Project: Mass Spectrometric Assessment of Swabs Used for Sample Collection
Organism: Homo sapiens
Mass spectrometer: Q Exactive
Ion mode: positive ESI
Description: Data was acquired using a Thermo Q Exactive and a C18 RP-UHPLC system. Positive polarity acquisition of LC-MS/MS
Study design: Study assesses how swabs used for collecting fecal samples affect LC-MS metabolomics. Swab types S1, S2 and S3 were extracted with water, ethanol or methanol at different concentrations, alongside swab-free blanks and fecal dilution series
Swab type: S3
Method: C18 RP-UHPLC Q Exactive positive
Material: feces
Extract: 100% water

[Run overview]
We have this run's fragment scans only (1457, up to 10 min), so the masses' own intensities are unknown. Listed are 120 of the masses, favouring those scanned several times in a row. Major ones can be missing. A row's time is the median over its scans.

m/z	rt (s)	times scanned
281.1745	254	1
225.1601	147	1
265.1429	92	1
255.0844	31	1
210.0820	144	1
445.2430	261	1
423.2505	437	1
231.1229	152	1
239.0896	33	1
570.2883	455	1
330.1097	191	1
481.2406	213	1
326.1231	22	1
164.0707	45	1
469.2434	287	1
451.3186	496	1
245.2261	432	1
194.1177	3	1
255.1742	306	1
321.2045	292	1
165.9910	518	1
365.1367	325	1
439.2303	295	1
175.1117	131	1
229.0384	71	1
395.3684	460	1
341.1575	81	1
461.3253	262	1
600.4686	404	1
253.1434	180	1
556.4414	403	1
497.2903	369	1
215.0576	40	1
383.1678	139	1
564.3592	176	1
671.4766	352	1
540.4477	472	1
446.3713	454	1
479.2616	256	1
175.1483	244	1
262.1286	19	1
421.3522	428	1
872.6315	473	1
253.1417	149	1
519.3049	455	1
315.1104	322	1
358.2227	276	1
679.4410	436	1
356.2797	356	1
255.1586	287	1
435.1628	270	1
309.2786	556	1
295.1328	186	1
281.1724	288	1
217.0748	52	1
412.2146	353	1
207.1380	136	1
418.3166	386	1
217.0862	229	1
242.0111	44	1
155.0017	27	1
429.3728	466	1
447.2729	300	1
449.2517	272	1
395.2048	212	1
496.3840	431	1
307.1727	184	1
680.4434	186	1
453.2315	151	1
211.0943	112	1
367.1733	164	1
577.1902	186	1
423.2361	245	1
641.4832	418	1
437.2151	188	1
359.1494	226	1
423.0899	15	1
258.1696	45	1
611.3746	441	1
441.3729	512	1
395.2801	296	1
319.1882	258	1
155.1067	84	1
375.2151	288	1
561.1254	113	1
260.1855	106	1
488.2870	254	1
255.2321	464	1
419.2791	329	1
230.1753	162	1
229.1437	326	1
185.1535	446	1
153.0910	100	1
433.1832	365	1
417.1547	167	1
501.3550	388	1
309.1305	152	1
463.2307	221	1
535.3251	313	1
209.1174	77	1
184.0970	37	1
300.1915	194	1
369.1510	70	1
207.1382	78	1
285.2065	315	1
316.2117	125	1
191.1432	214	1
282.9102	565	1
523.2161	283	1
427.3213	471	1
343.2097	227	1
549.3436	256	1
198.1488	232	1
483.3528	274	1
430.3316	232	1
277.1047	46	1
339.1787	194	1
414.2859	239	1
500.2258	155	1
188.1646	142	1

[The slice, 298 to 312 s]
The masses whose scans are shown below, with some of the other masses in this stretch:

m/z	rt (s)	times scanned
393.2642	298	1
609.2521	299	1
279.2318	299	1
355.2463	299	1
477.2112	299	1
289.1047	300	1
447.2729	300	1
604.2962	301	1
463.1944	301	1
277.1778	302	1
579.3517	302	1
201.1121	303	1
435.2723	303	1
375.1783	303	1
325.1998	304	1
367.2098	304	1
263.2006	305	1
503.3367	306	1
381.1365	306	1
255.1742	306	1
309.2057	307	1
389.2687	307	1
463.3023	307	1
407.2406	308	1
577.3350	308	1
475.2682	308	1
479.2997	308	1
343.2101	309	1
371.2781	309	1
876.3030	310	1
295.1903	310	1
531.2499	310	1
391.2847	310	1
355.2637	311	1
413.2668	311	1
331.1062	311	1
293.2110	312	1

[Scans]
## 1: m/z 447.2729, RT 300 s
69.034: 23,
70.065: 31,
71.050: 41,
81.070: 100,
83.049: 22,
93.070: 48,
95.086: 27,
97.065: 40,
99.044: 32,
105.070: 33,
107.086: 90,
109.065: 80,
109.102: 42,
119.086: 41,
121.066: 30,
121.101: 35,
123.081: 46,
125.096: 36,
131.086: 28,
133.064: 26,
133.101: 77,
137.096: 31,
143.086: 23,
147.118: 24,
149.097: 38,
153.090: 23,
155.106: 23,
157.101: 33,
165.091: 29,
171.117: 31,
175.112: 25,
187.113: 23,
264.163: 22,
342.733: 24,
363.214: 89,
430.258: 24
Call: Low-mass fragments fit 171.117 C13H15+, 157.101 C12H13+, 149.097 C10H13O+, 143.086 C11H11+, 137.096 C9H13O+, 133.101 C10H13+, 131.086 C10H11+, 125.096 C8H13O+, 123.081 C8H11O+, 121.101 C9H13+, 121.066 C8H9O+, 119.086 C9H11+, 109.102 C8H13+, 109.065 C7H9O+, 107.086 C8H11+, 105.070 C8H9+, 99.044 C5H7O2+, 97.065 C6H9O+, 95.086 C7H11+, 93.070 C7H9+, 83.049 C5H7O+, 81.070 C6H9+, 71.050 C4H7O+, 70.065 C4H8N+, 69.034 C4H5O+. Possible markers: 70.065 (proline immonium).

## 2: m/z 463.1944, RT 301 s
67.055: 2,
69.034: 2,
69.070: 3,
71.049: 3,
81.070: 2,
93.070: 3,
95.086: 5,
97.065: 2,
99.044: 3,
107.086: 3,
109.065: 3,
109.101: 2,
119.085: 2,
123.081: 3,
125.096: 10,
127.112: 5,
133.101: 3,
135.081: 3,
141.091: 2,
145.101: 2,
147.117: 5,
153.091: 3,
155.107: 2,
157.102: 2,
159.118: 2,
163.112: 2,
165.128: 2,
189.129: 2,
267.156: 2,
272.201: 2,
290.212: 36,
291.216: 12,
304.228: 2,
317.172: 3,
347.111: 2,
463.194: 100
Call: Best ion formula, uncertain: C22H32NaO9+. A better scan would help confirm this.

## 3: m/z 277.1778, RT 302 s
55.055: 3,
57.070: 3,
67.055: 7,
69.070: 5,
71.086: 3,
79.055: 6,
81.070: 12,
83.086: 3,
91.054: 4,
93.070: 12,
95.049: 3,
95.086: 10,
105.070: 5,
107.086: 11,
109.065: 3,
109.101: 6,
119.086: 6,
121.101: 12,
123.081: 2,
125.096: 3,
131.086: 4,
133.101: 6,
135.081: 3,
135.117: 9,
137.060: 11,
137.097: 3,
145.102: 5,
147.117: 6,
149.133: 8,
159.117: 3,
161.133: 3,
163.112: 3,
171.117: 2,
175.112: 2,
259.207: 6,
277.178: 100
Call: Tentative formulas, best first: C15H26NaO3+ 0.10. Low-mass fragments fit 149.133 C11H17+, 137.097 C9H13O+, 135.117 C10H15+, 125.096 C8H13O+, 123.081 C8H11O+, 121.101 C9H13+, 109.101 C8H13+, 109.065 C7H9O+, 107.086 C8H11+, 95.086 C7H11+, 95.049 C6H7O+, 93.070 C7H9+, 91.054 C7H7+, 83.086 C6H11+, 81.070 C6H9+, 79.055 C6H7+, 71.086 C5H11+, 69.070 C5H9+, 67.055 C5H7+, 57.070 C4H9+, 55.055 C4H7+. Possible markers: 91.054 (benzyl or tropylium).

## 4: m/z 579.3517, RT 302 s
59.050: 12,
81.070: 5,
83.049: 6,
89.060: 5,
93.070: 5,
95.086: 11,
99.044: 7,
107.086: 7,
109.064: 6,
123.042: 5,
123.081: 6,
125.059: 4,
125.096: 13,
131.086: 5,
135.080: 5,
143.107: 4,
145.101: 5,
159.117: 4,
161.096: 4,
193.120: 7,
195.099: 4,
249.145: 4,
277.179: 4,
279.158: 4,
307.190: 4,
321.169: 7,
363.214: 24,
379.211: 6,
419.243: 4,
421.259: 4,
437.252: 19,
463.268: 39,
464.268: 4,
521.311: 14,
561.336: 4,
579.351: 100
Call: Tentative formulas, best first: C30H52NaO9+ 0.09. Low-mass fragments fit 159.117 C12H15+, 145.101 C11H13+, 143.107 C8H15O2+, 131.086 C10H11+, 125.096 C8H13O+, 123.081 C8H11O+, 107.086 C8H11+, 99.044 C5H7O2+, 95.086 C7H11+, 93.070 C7H9+, 89.060 C4H9O2+, 83.049 C5H7O+, 81.070 C6H9+, 59.050 C3H7O+.

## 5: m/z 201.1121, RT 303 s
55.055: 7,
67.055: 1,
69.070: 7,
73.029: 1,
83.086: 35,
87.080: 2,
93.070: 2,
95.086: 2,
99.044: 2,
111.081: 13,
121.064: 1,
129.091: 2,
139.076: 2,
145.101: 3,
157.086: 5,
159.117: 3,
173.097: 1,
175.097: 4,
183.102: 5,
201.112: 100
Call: Tentatively 8-(2-hydroxyethoxy)-8-oxooctanoic acid, O=C(O)CCCCCCC(=O)OCCO (C10H18O5, [M+H-H2O]+).
Possible structures (probability):
0.55 8-(2-hydroxyethoxy)-8-oxooctanoic acid, O=C(O)CCCCCCC(=O)OCCO as [M+H-H2O]+
0.06 1,4-dioxacyclododecane-5,12-dione, O=C1CCCCCCC(=O)OCCO1 as [M+H]+
0.39 not listed
Peak assignments:
55.055: C4H7+ (loss of C6H10O4)
69.070: C5H9+ (loss of C5H8O4)
83.086: C6H11+ (loss of C4H6O4)
87.080: C5H11O+ (loss of C5H6O3)
93.070: C7H9+ (loss of C3H8O4)
95.086: C7H11+ (loss of C3H6O4)
99.044: C5H7O2+ (loss of C5H10O2)
111.081: C7H11O+ (loss of C3H6O3)
129.091: C7H13O2+ (loss of C3H4O2)
139.076: C8H11O2+ (loss of C2H6O2)
157.086: C8H13O3+ (loss of C2H4O)
175.097: C8H15O4+ (loss of C2H2)
183.102: C10H15O3+ (loss of H2O)
201.112: precursor

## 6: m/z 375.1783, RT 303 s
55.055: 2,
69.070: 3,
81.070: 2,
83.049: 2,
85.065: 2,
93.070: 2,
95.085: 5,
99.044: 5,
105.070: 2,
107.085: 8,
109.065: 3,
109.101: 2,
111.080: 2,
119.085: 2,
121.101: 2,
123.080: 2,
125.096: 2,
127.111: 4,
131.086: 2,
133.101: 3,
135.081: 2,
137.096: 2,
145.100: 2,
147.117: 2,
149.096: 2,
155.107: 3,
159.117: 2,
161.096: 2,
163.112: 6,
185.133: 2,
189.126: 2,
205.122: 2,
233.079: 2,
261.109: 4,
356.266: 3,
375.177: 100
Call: Best ion formula, uncertain: C19H28NaO6+. A better scan would help confirm this.
Peak assignments:
55.055: C4H7+
69.070: C5H9+
81.070: C6H9+
83.049: C5H7O+
85.065: C5H9O+
93.070: C7H9+
95.085: C7H11+
99.044: C5H7O2+
105.070: C8H9+
107.085: C8H11+
109.065: C7H9O+
109.101: C8H13+
111.080: C7H11O+
119.085: C9H11+
121.101: C9H13+
123.080: C8H11O+
125.096: C8H13O+
127.111: C8H15O+
131.086: C10H11+
133.101: C10H13+
135.081: C9H11O+
137.096: C9H13O+
145.100: C11H13+
147.117: C11H15+
149.096: C10H13O+
155.107: C9H15O2+
159.117: C12H15+
161.096: C11H13O+
163.112: C11H15O+
185.133: C14H17+ (loss of C5H11NaO6)
189.126: C11H18NaO+ (loss of C8H10O5)
205.122: C13H17O2+ (loss of C6H11NaO4)
233.079: C11H14NaO4+ (loss of C8H14O2)
375.177: precursor

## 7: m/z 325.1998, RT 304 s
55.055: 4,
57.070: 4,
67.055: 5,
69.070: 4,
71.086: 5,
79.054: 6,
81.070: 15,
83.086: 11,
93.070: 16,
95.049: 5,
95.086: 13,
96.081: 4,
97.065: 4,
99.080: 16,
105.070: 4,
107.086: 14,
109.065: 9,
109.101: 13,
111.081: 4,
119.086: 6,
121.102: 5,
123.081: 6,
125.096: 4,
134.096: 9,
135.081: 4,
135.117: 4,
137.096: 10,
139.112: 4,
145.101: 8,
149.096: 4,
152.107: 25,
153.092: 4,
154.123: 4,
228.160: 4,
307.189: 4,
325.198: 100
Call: Precursor loses H2O to 307.189. Low-mass fragments fit 154.123 C9H16NO+, 153.092 C9H13O2+, 152.107 C9H14NO+, 145.101 C11H13+, 139.112 C9H15O+, 137.096 C9H13O+, 135.117 C10H15+, 135.081 C9H11O+, 134.096 C9H12N+, 125.096 C8H13O+, 123.081 C8H11O+, 121.102 C9H13+, 119.086 C9H11+, 111.081 C7H11O+, 109.101 C8H13+, 109.065 C7H9O+, 107.086 C8H11+, 105.070 C8H9+, 99.080 C6H11O+, 97.065 C6H9O+, 96.081 C6H10N+, 95.086 C7H11+, 95.049 C6H7O+, 93.070 C7H9+, 83.086 C6H11+, 81.070 C6H9+, 79.054 C6H7+, 71.086 C5H11+, 69.070 C5H9+, 67.055 C5H7+, 57.070 C4H9+, 55.055 C4H7+.

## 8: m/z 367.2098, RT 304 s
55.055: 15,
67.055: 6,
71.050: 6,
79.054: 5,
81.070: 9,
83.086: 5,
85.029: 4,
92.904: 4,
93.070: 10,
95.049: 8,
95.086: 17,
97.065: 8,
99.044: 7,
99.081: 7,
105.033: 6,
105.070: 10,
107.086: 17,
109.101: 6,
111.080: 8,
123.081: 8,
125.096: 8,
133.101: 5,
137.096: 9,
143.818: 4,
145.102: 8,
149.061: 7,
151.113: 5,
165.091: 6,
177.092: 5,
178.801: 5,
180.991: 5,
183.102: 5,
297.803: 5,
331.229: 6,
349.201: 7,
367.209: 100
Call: Best ion formula, uncertain: C18H32NaO6+. Another ion of the same compound would help confirm this.
Peak assignments:
55.055: C4H7+
67.055: C5H7+
71.050: C4H7O+
79.054: C6H7+
81.070: C6H9+
83.086: C6H11+
85.029: C4H5O2+
93.070: C7H9+
95.049: C6H7O+
95.086: C7H11+
97.065: C6H9O+
99.044: C5H7O2+
99.081: C6H11O+
105.033: C7H5O+
105.070: C8H9+
107.086: C8H11+
109.101: C8H13+
111.080: C7H11O+
123.081: C8H11O+
125.096: C8H13O+
133.101: C10H13+
137.096: C9H13O+
145.102: C11H13+
149.061: C9H9O2+
151.113: C10H15O+
165.091: C10H13O2+
183.102: C10H15O3+ (loss of C8H17NaO3)
367.209: precursor

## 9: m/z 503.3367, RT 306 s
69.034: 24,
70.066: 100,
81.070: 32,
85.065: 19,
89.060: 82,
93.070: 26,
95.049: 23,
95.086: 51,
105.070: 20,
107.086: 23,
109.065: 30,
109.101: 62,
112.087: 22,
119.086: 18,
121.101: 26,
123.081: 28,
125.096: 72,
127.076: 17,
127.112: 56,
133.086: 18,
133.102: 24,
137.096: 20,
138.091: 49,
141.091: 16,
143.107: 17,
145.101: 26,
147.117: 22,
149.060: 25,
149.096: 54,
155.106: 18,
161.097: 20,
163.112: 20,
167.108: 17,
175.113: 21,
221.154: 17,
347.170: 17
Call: Low-mass fragments fit 163.112 C11H15O+, 149.096 C10H13O+, 147.117 C11H15+, 145.101 C11H13+, 143.107 C8H15O2+, 141.091 C8H13O2+, 137.096 C9H13O+, 133.102 C10H13+, 127.112 C8H15O+, 127.076 C7H11O2+, 125.096 C8H13O+, 123.081 C8H11O+, 121.101 C9H13+, 119.086 C9H11+, 112.087 C5H10N3+, 109.101 C8H13+, 109.065 C7H9O+, 107.086 C8H11+, 105.070 C8H9+, 95.086 C7H11+, 95.049 C6H7O+, 93.070 C7H9+, 89.060 C4H9O2+, 85.065 C5H9O+, 81.070 C6H9+, 70.066 C4H8N+, 69.034 C4H5O+. Possible markers: 89.060 (polyethylene glycol unit), 70.066 (proline immonium).

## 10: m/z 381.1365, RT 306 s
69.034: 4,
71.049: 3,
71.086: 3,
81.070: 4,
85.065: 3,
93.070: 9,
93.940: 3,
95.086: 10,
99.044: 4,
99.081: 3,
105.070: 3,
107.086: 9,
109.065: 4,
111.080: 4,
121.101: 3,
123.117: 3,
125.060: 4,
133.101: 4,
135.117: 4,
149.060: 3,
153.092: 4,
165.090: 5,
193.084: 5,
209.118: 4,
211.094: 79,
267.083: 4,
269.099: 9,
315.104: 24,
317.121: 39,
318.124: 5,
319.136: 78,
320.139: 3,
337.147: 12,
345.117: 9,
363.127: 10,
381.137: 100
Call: Tentative formulas, best first: C13H26NaO11+ 0.30. Precursor loses H2O to 363.127, 2 H2O to 345.117, CO2 to 337.147, CH2O2 + H2O to 317.121. Low-mass fragments fit 135.117 C10H15+, 133.101 C10H13+, 125.060 C7H9O2+, 107.086 C8H11+, 95.086 C7H11+, 93.070 C7H9+.

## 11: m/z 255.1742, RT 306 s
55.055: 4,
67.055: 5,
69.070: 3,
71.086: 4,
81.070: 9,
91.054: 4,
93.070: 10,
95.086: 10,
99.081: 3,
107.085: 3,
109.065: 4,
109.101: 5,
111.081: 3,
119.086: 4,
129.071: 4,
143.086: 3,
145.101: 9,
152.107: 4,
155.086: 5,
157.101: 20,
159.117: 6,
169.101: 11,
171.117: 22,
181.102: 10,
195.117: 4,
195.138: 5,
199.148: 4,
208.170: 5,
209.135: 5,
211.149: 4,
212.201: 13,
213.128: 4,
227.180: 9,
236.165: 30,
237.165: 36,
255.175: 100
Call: The ion is C18H23O+.
Peak assignments:
55.055: C4H7+
67.055: C5H7+ (loss of C13H16O)
69.070: C5H9+ (loss of C13H14O)
71.086: C5H11+ (loss of C13H12O)
81.070: C6H9+ (loss of C12H14O)
91.054: C7H7+ (loss of C11H16O)
93.070: C7H9+ (loss of C11H14O)
95.086: C7H11+ (loss of C11H12O)
99.081: C6H11O+ (loss of C12H12)
107.085: C8H11+ (loss of C10H12O)
109.065: C7H9O+ (loss of C11H14)
109.101: C8H13+ (loss of C10H10O)
111.081: C7H11O+ (loss of C11H12)
119.086: C9H11+ (loss of C9H12O)
129.071: C10H9+ (loss of C8H14O)
143.086: C11H11+ (loss of C7H12O)
145.101: C11H13+ (loss of C7H10O)
155.086: C12H11+ (loss of C6H12O)
157.101: C12H13+ (loss of C6H10O)
159.117: C12H15+ (loss of C6H8O)
169.101: C13H13+ (loss of C5H10O)
171.117: C13H15+ (loss of C5H8O)
181.102: C14H13+ (loss of C4H10O)
195.117: C15H15+ (loss of C3H8O)
199.148: C15H19+ (loss of C3H4O)
211.149: C16H19+ (loss of C2H4O)
213.128: C15H17O+ (loss of C3H6)
227.180: C17H23+ (loss of CO)
255.175: precursor

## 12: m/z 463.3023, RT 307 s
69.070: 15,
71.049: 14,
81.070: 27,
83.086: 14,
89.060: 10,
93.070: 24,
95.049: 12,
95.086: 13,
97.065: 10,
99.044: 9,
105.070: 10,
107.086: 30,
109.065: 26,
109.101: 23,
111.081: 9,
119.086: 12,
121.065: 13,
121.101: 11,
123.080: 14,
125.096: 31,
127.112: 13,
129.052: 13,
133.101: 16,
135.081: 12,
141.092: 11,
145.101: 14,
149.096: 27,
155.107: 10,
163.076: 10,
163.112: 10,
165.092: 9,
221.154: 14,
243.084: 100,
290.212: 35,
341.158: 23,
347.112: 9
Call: Low-mass fragments fit 165.092 C10H13O2+, 163.112 C11H15O+, 155.107 C9H15O2+, 149.096 C10H13O+, 145.101 C11H13+, 141.092 C8H13O2+, 135.081 C9H11O+, 133.101 C10H13+, 127.112 C8H15O+, 125.096 C8H13O+, 123.080 C8H11O+, 121.101 C9H13+, 121.065 C8H9O+, 119.086 C9H11+, 111.081 C7H11O+, 109.101 C8H13+, 109.065 C7H9O+, 107.086 C8H11+, 105.070 C8H9+, 99.044 C5H7O2+, 97.065 C6H9O+, 95.086 C7H11+, 95.049 C6H7O+, 93.070 C7H9+, 89.060 C4H9O2+, 83.086 C6H11+, 81.070 C6H9+, 71.049 C4H7O+, 69.070 C5H9+.

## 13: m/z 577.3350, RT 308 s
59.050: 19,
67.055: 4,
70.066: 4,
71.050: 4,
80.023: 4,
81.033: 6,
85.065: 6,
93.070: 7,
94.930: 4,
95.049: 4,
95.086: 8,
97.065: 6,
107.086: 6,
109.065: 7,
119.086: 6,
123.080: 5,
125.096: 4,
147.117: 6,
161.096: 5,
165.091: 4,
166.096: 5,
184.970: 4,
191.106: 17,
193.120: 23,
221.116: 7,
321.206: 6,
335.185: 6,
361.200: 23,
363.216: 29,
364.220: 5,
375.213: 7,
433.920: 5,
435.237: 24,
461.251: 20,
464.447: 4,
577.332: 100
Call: Low-mass fragments fit 147.117 C11H15+, 125.096 C8H13O+, 123.080 C8H11O+, 119.086 C9H11+, 109.065 C7H9O+, 107.086 C8H11+, 97.065 C6H9O+, 95.086 C7H11+, 95.049 C6H7O+, 93.070 C7H9+, 85.065 C5H9O+, 71.050 C4H7O+, 70.066 C4H8N+, 67.055 C5H7+, 59.050 C3H7O+. Possible markers: 70.066 (proline immonium).

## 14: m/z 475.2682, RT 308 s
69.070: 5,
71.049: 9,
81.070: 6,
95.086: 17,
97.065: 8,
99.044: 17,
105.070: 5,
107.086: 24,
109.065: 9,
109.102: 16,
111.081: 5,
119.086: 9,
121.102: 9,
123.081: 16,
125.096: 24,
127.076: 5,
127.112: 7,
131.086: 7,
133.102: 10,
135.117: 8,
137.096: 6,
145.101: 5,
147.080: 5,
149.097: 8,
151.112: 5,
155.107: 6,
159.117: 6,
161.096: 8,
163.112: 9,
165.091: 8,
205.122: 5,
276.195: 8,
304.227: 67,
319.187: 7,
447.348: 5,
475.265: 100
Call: Low-mass fragments fit 165.091 C10H13O2+, 163.112 C11H15O+, 159.117 C12H15+, 155.107 C9H15O2+, 151.112 C10H15O+, 149.097 C10H13O+, 145.101 C11H13+, 137.096 C9H13O+, 135.117 C10H15+, 133.102 C10H13+, 131.086 C10H11+, 127.112 C8H15O+, 127.076 C7H11O2+, 125.096 C8H13O+, 123.081 C8H11O+, 121.102 C9H13+, 119.086 C9H11+, 111.081 C7H11O+, 109.102 C8H13+, 109.065 C7H9O+, 107.086 C8H11+, 105.070 C8H9+, 99.044 C5H7O2+, 97.065 C6H9O+, 95.086 C7H11+, 81.070 C6H9+, 71.049 C4H7O+, 69.070 C5H9+.

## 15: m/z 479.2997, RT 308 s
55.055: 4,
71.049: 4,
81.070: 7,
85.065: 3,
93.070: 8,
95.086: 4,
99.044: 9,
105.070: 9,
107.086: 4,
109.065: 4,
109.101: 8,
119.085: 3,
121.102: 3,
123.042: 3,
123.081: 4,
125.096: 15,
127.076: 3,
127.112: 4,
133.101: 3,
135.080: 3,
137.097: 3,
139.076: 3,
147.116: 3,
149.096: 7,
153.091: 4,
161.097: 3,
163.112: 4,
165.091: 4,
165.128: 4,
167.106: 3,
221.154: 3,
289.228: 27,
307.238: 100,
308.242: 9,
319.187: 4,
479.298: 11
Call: Low-mass fragments fit 149.096 C10H13O+, 125.096 C8H13O+, 109.101 C8H13+, 105.070 C8H9+, 99.044 C5H7O2+, 93.070 C7H9+, 81.070 C6H9+.

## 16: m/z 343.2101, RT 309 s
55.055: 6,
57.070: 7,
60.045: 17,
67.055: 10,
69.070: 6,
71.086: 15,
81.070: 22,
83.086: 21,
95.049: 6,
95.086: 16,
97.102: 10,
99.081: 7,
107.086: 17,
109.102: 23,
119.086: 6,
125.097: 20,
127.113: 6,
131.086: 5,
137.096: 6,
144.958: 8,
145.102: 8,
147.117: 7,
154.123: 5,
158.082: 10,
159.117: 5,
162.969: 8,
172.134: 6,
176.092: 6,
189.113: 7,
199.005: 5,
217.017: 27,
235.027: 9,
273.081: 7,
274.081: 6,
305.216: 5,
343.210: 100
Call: Best ion formula, uncertain: C18H31O6+. Another ion of the same compound would help confirm this.
Peak assignments:
55.055: C4H7+
57.070: C4H9+
67.055: C5H7+
69.070: C5H9+
71.086: C5H11+
81.070: C6H9+
83.086: C6H11+
95.049: C6H7O+
95.086: C7H11+
97.102: C7H13+
99.081: C6H11O+
107.086: C8H11+
109.102: C8H13+
119.086: C9H11+
125.097: C8H13O+
127.113: C8H15O+
131.086: C10H11+
137.096: C9H13O+
145.102: C11H13+
147.117: C11H15+ (loss of C7H16O6)
159.117: C12H15+
189.113: C9H17O4+ (loss of C9H14O2)
343.210: precursor

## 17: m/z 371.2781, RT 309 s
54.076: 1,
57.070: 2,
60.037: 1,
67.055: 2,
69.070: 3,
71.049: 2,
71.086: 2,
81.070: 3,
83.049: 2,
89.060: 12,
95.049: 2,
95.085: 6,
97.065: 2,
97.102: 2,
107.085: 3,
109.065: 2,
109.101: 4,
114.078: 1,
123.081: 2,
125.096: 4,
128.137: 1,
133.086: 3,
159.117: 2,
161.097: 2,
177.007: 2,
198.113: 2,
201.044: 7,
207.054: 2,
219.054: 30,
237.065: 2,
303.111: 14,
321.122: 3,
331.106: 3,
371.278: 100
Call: Best ion formula, uncertain: C21H39O5+. A better scan would help confirm this.

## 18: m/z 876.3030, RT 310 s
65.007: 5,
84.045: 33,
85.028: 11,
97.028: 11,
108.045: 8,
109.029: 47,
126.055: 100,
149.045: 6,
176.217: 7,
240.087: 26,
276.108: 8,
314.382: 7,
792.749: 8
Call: Low-mass fragments fit 149.045 C5H9O5+, 126.055 C6H8NO2+, 109.029 C6H5O2+, 108.045 C6H6NO+, 97.028 C5H5O2+, 85.028 C4H5O2+, 84.045 C4H6NO+. Possible markers: 84.045 (glutamate or glutamine fragment).

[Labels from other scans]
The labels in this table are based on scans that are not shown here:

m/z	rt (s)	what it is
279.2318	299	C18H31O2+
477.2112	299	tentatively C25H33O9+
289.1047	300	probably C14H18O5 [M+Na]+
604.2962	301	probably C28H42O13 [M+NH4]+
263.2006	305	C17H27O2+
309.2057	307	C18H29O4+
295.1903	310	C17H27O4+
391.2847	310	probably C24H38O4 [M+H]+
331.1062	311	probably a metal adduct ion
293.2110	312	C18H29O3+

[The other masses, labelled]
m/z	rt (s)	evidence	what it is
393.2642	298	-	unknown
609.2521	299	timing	probably [M+Na]+ of the molecule that gives 604.2962 (C28H42O13)
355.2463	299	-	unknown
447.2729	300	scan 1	unknown
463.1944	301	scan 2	tentatively C22H32NaO9+
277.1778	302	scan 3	unknown
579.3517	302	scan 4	unknown
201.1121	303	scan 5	tentatively 8-(2-hydroxyethoxy)-8-oxooctanoic acid, C10H18O5 [M+H-H2O]+, usually a lab contaminant
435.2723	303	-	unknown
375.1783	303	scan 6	tentatively C19H28NaO6+
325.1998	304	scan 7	unknown
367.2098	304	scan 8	tentatively C18H32NaO6+
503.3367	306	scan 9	unknown
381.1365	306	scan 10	unknown
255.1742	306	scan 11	C18H23O+
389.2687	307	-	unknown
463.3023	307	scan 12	unknown
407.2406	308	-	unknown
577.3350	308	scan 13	unknown
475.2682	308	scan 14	unknown
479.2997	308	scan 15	unknown
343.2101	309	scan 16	tentatively C18H31O6+
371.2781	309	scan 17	tentatively C21H39O5+
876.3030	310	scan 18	unknown
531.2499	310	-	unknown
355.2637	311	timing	probably [M+H-2H2O]+ of the molecule that gives 391.2847 (C24H38O4)
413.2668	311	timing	probably [M+Na]+ of the molecule that gives 391.2847 (C24H38O4)

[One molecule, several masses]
- At 301 s, 2 masses probably come from one molecule, C28H42O13: 604.2962 [M+NH4]+ and 609.2521 [M+Na]+.
- At 310 s, 3 masses probably come from one molecule, C24H38O4: 391.2847 [M+H]+, 413.2668 [M+Na]+ and 355.2637 [M+H-2H2O]+.